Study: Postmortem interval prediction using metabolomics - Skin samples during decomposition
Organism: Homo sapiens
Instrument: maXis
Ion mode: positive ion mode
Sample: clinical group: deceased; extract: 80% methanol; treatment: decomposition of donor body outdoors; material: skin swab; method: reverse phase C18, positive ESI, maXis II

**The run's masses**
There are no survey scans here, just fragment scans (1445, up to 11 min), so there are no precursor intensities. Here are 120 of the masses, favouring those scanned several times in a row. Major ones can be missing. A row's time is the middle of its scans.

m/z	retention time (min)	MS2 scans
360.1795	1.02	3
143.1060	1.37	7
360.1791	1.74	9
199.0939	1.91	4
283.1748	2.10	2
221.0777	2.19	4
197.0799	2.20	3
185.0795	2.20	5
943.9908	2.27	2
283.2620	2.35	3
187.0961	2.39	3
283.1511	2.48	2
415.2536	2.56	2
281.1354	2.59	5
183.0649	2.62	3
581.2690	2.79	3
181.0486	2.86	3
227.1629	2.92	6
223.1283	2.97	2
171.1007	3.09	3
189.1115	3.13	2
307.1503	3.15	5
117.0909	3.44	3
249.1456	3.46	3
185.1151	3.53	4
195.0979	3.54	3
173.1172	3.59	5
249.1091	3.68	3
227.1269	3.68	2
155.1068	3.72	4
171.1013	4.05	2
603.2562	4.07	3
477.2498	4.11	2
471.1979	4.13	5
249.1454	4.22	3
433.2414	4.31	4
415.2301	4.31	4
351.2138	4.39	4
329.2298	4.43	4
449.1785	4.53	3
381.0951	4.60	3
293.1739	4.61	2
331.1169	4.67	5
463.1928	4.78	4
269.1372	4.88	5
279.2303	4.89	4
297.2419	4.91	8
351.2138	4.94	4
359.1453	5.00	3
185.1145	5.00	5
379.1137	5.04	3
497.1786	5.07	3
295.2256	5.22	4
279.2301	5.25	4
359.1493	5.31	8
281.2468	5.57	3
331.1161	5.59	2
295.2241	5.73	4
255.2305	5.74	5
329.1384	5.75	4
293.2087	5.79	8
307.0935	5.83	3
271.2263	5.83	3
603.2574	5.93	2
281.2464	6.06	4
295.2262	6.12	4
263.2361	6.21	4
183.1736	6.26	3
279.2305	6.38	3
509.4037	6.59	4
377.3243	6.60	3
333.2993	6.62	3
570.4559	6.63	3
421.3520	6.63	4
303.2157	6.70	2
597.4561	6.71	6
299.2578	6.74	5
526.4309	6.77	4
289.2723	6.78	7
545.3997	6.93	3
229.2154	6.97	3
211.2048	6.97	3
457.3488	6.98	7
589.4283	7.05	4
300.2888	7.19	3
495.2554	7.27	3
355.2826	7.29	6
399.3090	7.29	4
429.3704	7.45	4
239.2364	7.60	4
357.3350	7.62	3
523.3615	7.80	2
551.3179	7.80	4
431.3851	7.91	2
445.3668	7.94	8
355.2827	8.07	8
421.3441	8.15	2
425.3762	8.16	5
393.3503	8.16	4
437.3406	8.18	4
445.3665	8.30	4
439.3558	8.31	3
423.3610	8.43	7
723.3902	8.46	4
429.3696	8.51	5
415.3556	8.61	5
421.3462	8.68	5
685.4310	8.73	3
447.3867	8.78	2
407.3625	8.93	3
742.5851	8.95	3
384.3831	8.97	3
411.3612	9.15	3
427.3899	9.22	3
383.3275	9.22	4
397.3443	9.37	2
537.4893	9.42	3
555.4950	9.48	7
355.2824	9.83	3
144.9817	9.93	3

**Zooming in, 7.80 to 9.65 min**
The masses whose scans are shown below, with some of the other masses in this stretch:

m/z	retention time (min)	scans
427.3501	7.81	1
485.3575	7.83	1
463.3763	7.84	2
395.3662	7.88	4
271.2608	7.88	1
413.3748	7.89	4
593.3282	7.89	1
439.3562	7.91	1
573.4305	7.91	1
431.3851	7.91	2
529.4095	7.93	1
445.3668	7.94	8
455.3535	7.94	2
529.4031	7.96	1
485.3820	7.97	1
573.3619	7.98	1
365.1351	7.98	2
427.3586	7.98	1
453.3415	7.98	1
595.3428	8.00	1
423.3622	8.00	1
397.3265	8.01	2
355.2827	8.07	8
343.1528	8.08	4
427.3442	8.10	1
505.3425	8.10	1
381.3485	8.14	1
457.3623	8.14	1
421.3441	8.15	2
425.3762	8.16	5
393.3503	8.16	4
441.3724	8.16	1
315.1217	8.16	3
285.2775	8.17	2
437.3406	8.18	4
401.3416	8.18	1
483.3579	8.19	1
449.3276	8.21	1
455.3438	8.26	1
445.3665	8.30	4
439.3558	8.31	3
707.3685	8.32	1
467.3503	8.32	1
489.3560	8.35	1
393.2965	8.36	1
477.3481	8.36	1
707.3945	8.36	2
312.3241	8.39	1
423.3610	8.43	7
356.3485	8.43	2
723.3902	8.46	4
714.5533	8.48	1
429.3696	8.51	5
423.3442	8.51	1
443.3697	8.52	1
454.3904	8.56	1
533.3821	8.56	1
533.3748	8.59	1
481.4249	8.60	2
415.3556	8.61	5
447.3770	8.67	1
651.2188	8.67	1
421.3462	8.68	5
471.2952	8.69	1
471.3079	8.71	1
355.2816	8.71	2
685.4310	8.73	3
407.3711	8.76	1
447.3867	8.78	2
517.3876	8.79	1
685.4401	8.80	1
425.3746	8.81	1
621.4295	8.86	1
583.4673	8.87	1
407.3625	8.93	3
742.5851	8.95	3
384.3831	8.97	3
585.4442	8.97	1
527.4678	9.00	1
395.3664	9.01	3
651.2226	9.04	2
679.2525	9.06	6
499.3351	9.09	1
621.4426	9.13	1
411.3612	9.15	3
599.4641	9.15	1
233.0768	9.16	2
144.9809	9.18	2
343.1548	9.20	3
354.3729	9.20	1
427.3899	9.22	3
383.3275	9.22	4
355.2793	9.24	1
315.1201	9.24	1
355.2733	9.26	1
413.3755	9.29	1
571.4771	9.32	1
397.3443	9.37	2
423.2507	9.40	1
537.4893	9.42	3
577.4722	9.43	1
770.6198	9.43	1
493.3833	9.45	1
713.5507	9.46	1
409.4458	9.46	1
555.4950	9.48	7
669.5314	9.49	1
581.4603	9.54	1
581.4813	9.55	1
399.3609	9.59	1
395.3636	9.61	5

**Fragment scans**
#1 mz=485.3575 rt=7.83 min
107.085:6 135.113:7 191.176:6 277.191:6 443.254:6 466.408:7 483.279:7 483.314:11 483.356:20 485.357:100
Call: Ion formula probably C29H50NaO4+. Another ion of the same compound would help confirm this.

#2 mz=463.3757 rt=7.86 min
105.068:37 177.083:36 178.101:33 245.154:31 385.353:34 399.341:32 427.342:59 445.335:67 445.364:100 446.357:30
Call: Ion formula probably C29H51O4+. A better scan would help confirm this. Much of the strong signal is not assigned to this ion.

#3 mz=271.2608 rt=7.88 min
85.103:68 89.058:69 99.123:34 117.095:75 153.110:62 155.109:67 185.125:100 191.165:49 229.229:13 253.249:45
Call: Precursor loses H2O to 253.249. By mass alone: 89.058 C4H9O2+.

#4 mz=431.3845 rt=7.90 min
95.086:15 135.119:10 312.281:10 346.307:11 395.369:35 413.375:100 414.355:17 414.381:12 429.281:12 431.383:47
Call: Ion formula probably C29H51O2+. A better scan would help confirm this. (p = 0.81).
Assigned peaks: m/z 95.086 C7H11+; m/z 135.119 C10H15+; m/z 395.369 C29H47+; m/z 413.375 C29H49O+

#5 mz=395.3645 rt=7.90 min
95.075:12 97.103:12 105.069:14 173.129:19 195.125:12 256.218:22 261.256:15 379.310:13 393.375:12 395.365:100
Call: Ion formula probably C29H47+. A better scan would help confirm this.

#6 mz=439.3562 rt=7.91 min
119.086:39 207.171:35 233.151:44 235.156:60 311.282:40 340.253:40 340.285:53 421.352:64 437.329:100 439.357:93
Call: Ion formula probably C30H47O2+. A better scan would help confirm this. Much of the strong signal is not assigned to this ion.

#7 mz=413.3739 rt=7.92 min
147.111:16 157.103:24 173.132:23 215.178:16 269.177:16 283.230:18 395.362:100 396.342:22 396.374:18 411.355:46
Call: Precursor loses H2O to 395.362. Ranked ion formulas (unconfirmed): C24H49N2O3+, score 0.59. The first would be C24H48N2O3 as [M+H]+. If C24H49N2O3+: fragment formulas: 395.362 C24H47N2O2+, 215.178 C16H23+, 173.132 C13H17+.

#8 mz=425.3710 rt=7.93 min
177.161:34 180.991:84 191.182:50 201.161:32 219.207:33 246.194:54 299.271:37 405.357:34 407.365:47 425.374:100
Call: Precursor loses H2O to 407.365.

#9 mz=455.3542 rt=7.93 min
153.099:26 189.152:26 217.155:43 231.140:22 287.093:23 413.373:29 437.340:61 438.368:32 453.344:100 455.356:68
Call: Ion formula probably C30H47O3+. A better scan would help confirm this. Much of the strong signal is not assigned to this ion.

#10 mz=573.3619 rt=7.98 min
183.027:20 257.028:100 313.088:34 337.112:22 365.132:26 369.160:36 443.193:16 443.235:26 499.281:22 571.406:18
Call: Ion formula probably C30H53O10+. A better scan would help confirm this. Much of the strong signal is not assigned to this ion.

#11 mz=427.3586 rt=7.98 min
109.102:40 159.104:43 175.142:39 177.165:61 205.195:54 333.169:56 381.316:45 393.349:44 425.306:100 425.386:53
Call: Precursor loses C2H6O to 381.316. By mass alone: 109.102 C8H13+.

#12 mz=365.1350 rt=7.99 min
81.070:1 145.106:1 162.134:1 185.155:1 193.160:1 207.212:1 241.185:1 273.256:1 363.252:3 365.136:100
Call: The ion is C20H22NaO5+. Another ion of the same compound would help confirm this.

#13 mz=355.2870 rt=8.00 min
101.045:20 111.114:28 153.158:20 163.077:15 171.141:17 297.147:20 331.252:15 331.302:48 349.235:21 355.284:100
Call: Ion formula probably C21H39O4+. A better scan would help confirm this.

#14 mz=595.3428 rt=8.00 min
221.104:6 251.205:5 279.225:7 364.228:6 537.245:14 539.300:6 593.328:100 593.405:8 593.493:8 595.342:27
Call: Ion formula probably C30H52NaO10+. Another ion of the same compound would help confirm this.

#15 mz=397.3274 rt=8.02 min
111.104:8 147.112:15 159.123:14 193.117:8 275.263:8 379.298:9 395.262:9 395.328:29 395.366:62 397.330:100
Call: Ion formula probably C24H45O4+. A better scan would help confirm this.

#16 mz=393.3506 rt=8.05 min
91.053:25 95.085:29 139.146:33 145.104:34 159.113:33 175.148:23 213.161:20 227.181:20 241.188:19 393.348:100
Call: Ion formula probably C29H45+. A better scan would help confirm this. Much of the strong signal is not assigned to this ion.

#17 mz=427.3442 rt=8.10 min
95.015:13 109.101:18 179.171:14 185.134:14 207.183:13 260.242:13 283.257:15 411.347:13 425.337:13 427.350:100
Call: Unknown.

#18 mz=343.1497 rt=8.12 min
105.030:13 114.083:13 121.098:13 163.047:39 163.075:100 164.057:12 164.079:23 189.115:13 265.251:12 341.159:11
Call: Ion formula probably C20H23O5+. A better scan would help confirm this.

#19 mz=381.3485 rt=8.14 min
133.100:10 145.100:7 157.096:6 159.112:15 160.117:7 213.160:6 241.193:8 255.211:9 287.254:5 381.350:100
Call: Ion formula probably C28H45+. A better scan would help confirm this.

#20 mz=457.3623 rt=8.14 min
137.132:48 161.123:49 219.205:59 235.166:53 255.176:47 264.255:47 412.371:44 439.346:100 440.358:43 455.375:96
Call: Ion formula probably C30H49O3+. A better scan would help confirm this. Much of the strong signal is not assigned to this ion.

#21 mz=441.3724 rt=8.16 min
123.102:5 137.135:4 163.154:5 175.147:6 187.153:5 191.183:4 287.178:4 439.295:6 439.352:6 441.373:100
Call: Ion formula probably C30H49O2+.

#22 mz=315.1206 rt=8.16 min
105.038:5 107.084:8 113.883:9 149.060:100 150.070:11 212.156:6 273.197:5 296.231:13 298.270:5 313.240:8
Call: Likely Diethylene glycol dibenzoate, O=C(OCCOCCOC(=O)c1ccccc1)c1ccccc1 (C18H18O5, [M+H]+). A better scan would help confirm this. (p = 0.87).
Possible structures for C18H18O5 [M+H]+ (probability): Diethylene glycol dibenzoate, O=C(OCCOCCOC(=O)c1ccccc1)c1ccccc1 87%; not listed 13%
Assigned peaks: m/z 107.084 C8H11+; m/z 149.060 C9H9O2+

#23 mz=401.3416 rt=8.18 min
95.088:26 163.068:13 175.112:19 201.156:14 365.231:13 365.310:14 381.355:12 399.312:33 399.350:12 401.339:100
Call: Ion formula probably C27H45O2+. A better scan would help confirm this. Much of the strong signal is not assigned to this ion.

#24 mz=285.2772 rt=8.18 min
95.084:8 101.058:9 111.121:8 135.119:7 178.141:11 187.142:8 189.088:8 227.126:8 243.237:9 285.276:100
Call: Ion formula probably C18H37O2+. A better scan would help confirm this.

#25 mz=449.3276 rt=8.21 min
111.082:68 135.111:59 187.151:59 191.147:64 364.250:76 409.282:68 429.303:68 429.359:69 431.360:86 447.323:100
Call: Ion formula probably C25H46NaO5+. Another ion of the same compound would help confirm this. Much of the strong signal is not assigned to this ion.

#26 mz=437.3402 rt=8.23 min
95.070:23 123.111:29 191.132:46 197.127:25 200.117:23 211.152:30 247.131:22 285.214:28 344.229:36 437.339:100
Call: Unknown.

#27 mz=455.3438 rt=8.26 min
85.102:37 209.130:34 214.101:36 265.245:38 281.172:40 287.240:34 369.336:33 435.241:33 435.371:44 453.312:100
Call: By mass alone: 85.102 C6H13+.

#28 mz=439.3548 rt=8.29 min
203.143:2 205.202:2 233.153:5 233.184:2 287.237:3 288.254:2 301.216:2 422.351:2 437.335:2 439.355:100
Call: Ion formula probably C30H47O2+.

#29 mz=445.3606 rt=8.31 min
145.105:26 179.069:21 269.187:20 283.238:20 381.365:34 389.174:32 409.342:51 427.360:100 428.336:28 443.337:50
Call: Precursor loses NH3 to 428.336, 2 H2O to 409.342.

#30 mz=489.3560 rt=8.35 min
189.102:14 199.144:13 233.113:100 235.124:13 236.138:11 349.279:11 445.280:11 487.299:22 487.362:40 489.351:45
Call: Likely formula C28H50O5 ([M+Na]+, ion C28H50NaO5+). A better scan would help confirm this. (p = 0.90).
Assigned peaks: m/z 233.113 C12H18NaO3+; m/z 489.351 C28H50NaO5+ precursor

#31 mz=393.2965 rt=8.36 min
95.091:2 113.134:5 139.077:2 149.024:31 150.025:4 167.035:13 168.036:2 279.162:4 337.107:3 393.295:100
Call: By mass alone: 113.134 C8H17+.

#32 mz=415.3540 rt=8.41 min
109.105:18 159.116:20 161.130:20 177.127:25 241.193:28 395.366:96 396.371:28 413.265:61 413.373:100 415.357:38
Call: Ion formula probably C28H47O2+. A better scan would help confirm this. Much of the strong signal is not assigned to this ion.

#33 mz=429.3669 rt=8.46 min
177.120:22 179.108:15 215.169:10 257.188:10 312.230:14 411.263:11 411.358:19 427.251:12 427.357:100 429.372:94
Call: Ion formula probably C29H49O2+. A better scan would help confirm this.

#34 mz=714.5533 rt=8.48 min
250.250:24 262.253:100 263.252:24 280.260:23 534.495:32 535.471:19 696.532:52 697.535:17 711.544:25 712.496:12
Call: A weak lead: HexCer 34:2;O3, C40H75NO9, [M+H]+. (p = 0.64).
Assigned peaks: m/z 250.250 C17H32N+; m/z 262.253 C18H32N+; m/z 535.471 C34H63O4+

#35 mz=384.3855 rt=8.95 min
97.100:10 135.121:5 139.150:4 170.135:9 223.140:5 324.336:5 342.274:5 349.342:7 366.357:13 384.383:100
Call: Ion formula probably C24H50NO2+. A better scan would help confirm this.

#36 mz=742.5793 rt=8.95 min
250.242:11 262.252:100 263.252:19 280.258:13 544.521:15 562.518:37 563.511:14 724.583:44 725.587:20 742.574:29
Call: Likely the lipid HexCer 36:2;O3 (C42H79NO9, [M+H]+). (p = 0.74).
Assigned peaks: m/z 262.252 C18H32N+; m/z 562.518 C36H68NO3+; m/z 742.574 C42H80NO9+ precursor

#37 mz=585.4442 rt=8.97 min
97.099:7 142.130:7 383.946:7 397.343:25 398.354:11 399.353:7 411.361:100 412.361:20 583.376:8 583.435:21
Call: Ion formula probably C35H62NaO5+. Another ion of the same compound would help confirm this. (p = 0.57)

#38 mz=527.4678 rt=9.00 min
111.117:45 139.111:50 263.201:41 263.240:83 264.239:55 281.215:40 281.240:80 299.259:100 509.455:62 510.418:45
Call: Ion formula probably C32H63O5+. A better scan would help confirm this. Much of the strong signal is not assigned to this ion.

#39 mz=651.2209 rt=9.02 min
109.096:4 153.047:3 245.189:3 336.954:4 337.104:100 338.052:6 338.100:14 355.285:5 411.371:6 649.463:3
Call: The ion is C36H36NaO10+. A better scan would help confirm this. (p = 0.96)

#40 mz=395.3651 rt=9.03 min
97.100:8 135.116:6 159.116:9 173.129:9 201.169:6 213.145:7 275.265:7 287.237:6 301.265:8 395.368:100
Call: Ion formula probably C29H47+. A better scan would help confirm this.

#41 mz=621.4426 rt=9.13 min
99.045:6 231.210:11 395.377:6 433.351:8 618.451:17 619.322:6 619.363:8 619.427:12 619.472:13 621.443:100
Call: Ion formula probably C38H62NaO5+. Another ion of the same compound would help confirm this.

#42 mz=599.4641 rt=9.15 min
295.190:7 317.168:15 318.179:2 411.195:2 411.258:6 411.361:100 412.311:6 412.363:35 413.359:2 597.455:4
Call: Likely formula C38H62O5 ([M+H]+, ion C38H63O5+). A better scan would help confirm this. (p = 0.72).
Possible structures for C38H62O5 [M+H]+ (probability): CCC(CCC(C)C1CCC2C3C(=O)C=C4CC(OC(=O)CCCCCCCC(=O)O)CCC4(C)C3CCC12C)C(C)C (in silico) 13%; not listed 87%
Assigned peaks: m/z 295.190 C17H27O4+; m/z 411.361 C29H47O+

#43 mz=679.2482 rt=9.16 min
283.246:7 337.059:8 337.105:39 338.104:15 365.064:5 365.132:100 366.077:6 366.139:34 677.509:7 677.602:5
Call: No annotation.

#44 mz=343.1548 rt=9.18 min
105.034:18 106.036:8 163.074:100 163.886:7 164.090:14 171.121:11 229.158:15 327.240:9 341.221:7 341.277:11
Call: Tentatively Di(propylene glycol) dibenzoate, CC(COCC(C)OC(=O)c1ccccc1)OC(=O)c1ccccc1 (C20H22O5, [M+H]+). A better scan would help confirm this. (p = 0.53).
Possible structures for C20H22O5 [M+H]+ (probability): Di(propylene glycol) dibenzoate, CC(COCC(C)OC(=O)c1ccccc1)OC(=O)c1ccccc1 53%; 2-(2-benzoyloxypropoxy)propyl benzoate, CC(COC(=O)c1ccccc1)OCC(C)OC(=O)c1ccccc1 9%; 3-(3-benzoyloxypropoxy)propyl benzoate, O=C(OCCCOCCCOC(=O)c1ccccc1)c1ccccc1 8%; 3-(2-benzoyloxypropoxy)propyl benzoate, CC(COCCCOC(=O)c1ccccc1)OC(=O)c1ccccc1 4%; not listed 26%
Assigned peaks: m/z 105.034 C7H5O+; m/z 163.074 C10H11O2+; m/z 229.158 C16H21O+

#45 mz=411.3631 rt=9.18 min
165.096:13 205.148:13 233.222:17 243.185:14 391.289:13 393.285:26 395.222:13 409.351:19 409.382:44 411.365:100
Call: Ion formula probably C29H47O+. A better scan would help confirm this. Much of the strong signal is not assigned to this ion.

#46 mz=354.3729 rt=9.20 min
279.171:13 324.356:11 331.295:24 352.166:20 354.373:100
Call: Ion formula probably C23H48NO+. A better scan would help confirm this.

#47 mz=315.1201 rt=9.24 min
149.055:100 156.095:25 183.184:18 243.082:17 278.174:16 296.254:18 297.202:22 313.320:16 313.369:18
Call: Ion formula probably C16H20NaO5+. A better scan would help confirm this. Much of the strong signal is not assigned to this ion.

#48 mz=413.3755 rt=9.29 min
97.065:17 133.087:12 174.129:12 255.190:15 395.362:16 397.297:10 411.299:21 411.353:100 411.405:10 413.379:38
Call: Ion formula probably C29H49O+. A better scan would help confirm this. Much of the strong signal is not assigned to this ion.

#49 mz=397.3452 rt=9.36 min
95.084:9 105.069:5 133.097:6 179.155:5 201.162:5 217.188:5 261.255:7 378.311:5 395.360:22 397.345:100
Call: Ion formula probably C28H45O+. A better scan would help confirm this.

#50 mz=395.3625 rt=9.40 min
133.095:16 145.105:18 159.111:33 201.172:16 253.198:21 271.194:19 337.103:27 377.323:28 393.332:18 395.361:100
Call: No annotation.

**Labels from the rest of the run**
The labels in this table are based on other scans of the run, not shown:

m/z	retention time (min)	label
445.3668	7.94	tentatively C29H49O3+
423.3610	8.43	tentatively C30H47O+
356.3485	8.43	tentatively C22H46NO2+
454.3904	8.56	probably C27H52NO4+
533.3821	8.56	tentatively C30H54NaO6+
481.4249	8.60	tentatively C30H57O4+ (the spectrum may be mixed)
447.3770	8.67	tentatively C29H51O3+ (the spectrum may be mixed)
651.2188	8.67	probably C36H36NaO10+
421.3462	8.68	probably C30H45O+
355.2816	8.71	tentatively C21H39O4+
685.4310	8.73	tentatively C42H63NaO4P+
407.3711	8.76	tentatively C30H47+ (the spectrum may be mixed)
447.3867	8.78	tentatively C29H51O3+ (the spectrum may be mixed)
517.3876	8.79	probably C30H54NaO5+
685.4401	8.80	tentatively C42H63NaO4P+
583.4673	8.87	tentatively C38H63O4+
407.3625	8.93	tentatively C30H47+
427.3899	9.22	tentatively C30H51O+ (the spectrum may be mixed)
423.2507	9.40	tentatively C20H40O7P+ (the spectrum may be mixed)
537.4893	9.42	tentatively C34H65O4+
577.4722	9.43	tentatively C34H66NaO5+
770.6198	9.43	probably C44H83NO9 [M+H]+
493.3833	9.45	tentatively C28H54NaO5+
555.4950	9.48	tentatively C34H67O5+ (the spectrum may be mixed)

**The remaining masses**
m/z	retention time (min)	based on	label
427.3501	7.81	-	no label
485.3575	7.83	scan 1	tentatively C29H50NaO4+
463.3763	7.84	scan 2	tentatively C29H51O4+ (the spectrum may be mixed)
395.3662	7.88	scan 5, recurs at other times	tentatively C29H47+ (perhaps background, or a peak's tail)
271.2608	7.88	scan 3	no label
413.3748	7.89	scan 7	no label
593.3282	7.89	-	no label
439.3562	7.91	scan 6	tentatively C30H47O2+ (the spectrum may be mixed)
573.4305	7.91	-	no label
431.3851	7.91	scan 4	tentatively C29H51O2+
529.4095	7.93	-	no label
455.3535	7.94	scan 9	tentatively C30H47O3+ (the spectrum may be mixed)
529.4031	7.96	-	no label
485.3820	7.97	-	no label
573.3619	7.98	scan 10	tentatively C30H53O10+ (the spectrum may be mixed)
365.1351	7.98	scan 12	probably C20H22NaO5+
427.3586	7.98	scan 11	no label
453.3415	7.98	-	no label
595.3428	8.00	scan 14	tentatively C30H52NaO10+
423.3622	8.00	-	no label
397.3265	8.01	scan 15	tentatively C24H45O4+
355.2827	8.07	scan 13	tentatively C21H39O4+
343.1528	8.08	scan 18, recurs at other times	tentatively C20H23O5+ (perhaps background, or a peak's tail)
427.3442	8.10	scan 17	no label
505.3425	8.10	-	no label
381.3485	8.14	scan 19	tentatively C28H45+
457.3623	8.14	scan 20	tentatively C30H49O3+ (the spectrum may be mixed)
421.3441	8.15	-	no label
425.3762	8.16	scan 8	no label
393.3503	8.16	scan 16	tentatively C29H45+ (the spectrum may be mixed)
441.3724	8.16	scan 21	tentatively C30H49O2+
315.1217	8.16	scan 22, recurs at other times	likely Diethylene glycol dibenzoate, C18H18O5 [M+H]+, usually a lab contaminant (perhaps background, or a peak's tail)
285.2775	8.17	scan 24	tentatively C18H37O2+
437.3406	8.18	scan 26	no label
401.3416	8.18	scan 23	tentatively C27H45O2+ (the spectrum may be mixed)
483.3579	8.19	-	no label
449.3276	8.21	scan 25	tentatively C25H46NaO5+ (the spectrum may be mixed)
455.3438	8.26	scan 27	no label
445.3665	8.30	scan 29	no label
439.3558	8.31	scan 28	tentatively C30H47O2+
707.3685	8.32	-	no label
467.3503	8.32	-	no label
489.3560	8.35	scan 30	probably C28H50O5 [M+Na]+
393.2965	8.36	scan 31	no label
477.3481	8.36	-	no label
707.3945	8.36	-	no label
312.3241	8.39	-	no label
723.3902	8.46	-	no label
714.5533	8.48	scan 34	tentatively HexCer 34:2;O3, C40H75NO9 [M+H]+
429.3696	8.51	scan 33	tentatively C29H49O2+
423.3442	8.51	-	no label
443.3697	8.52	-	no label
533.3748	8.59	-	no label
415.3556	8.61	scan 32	tentatively C28H47O2+ (the spectrum may be mixed)
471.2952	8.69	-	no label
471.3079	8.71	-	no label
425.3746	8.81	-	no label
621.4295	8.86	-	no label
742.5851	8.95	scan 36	likely HexCer 36:2;O3, C42H79NO9 [M+H]+
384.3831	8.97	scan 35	tentatively C24H50NO2+
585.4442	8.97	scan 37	tentatively C35H62NaO5+
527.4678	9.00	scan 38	tentatively C32H63O5+ (the spectrum may be mixed)
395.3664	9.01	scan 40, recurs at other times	tentatively C29H47+ (perhaps background, or a peak's tail)
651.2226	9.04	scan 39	probably C36H36NaO10+
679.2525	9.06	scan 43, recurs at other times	no label (perhaps background, or a peak's tail)
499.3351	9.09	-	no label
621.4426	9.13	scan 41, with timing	probably [M+Na]+ of the molecule that gives 599.4641 (C38H62O5)
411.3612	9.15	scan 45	tentatively C29H47O+ (the spectrum may be mixed)
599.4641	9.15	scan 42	probably C38H62O5 [M+H]+
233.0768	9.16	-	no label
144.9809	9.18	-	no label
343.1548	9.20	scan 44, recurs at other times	tentatively Di(propylene glycol) dibenzoate, C20H22O5 [M+H]+, usually a lab contaminant (perhaps background, or a peak's tail)
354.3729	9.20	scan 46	tentatively C23H48NO+
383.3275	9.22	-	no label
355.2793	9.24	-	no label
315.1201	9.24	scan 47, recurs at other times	tentatively C16H20NaO5+ (the spectrum may be mixed) (perhaps background, or a peak's tail)
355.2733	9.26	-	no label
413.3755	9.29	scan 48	tentatively C29H49O+ (the spectrum may be mixed)
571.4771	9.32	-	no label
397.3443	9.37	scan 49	tentatively C28H45O+
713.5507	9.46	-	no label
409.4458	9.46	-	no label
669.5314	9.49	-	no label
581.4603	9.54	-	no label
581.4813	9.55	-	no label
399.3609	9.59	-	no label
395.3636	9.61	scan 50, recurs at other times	no label (perhaps background, or a peak's tail)

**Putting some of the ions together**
- At 9.15 min, 2 masses probably come from one molecule, C38H62O5: 599.4641 [M+H]+ and 621.4426 [M+Na]+.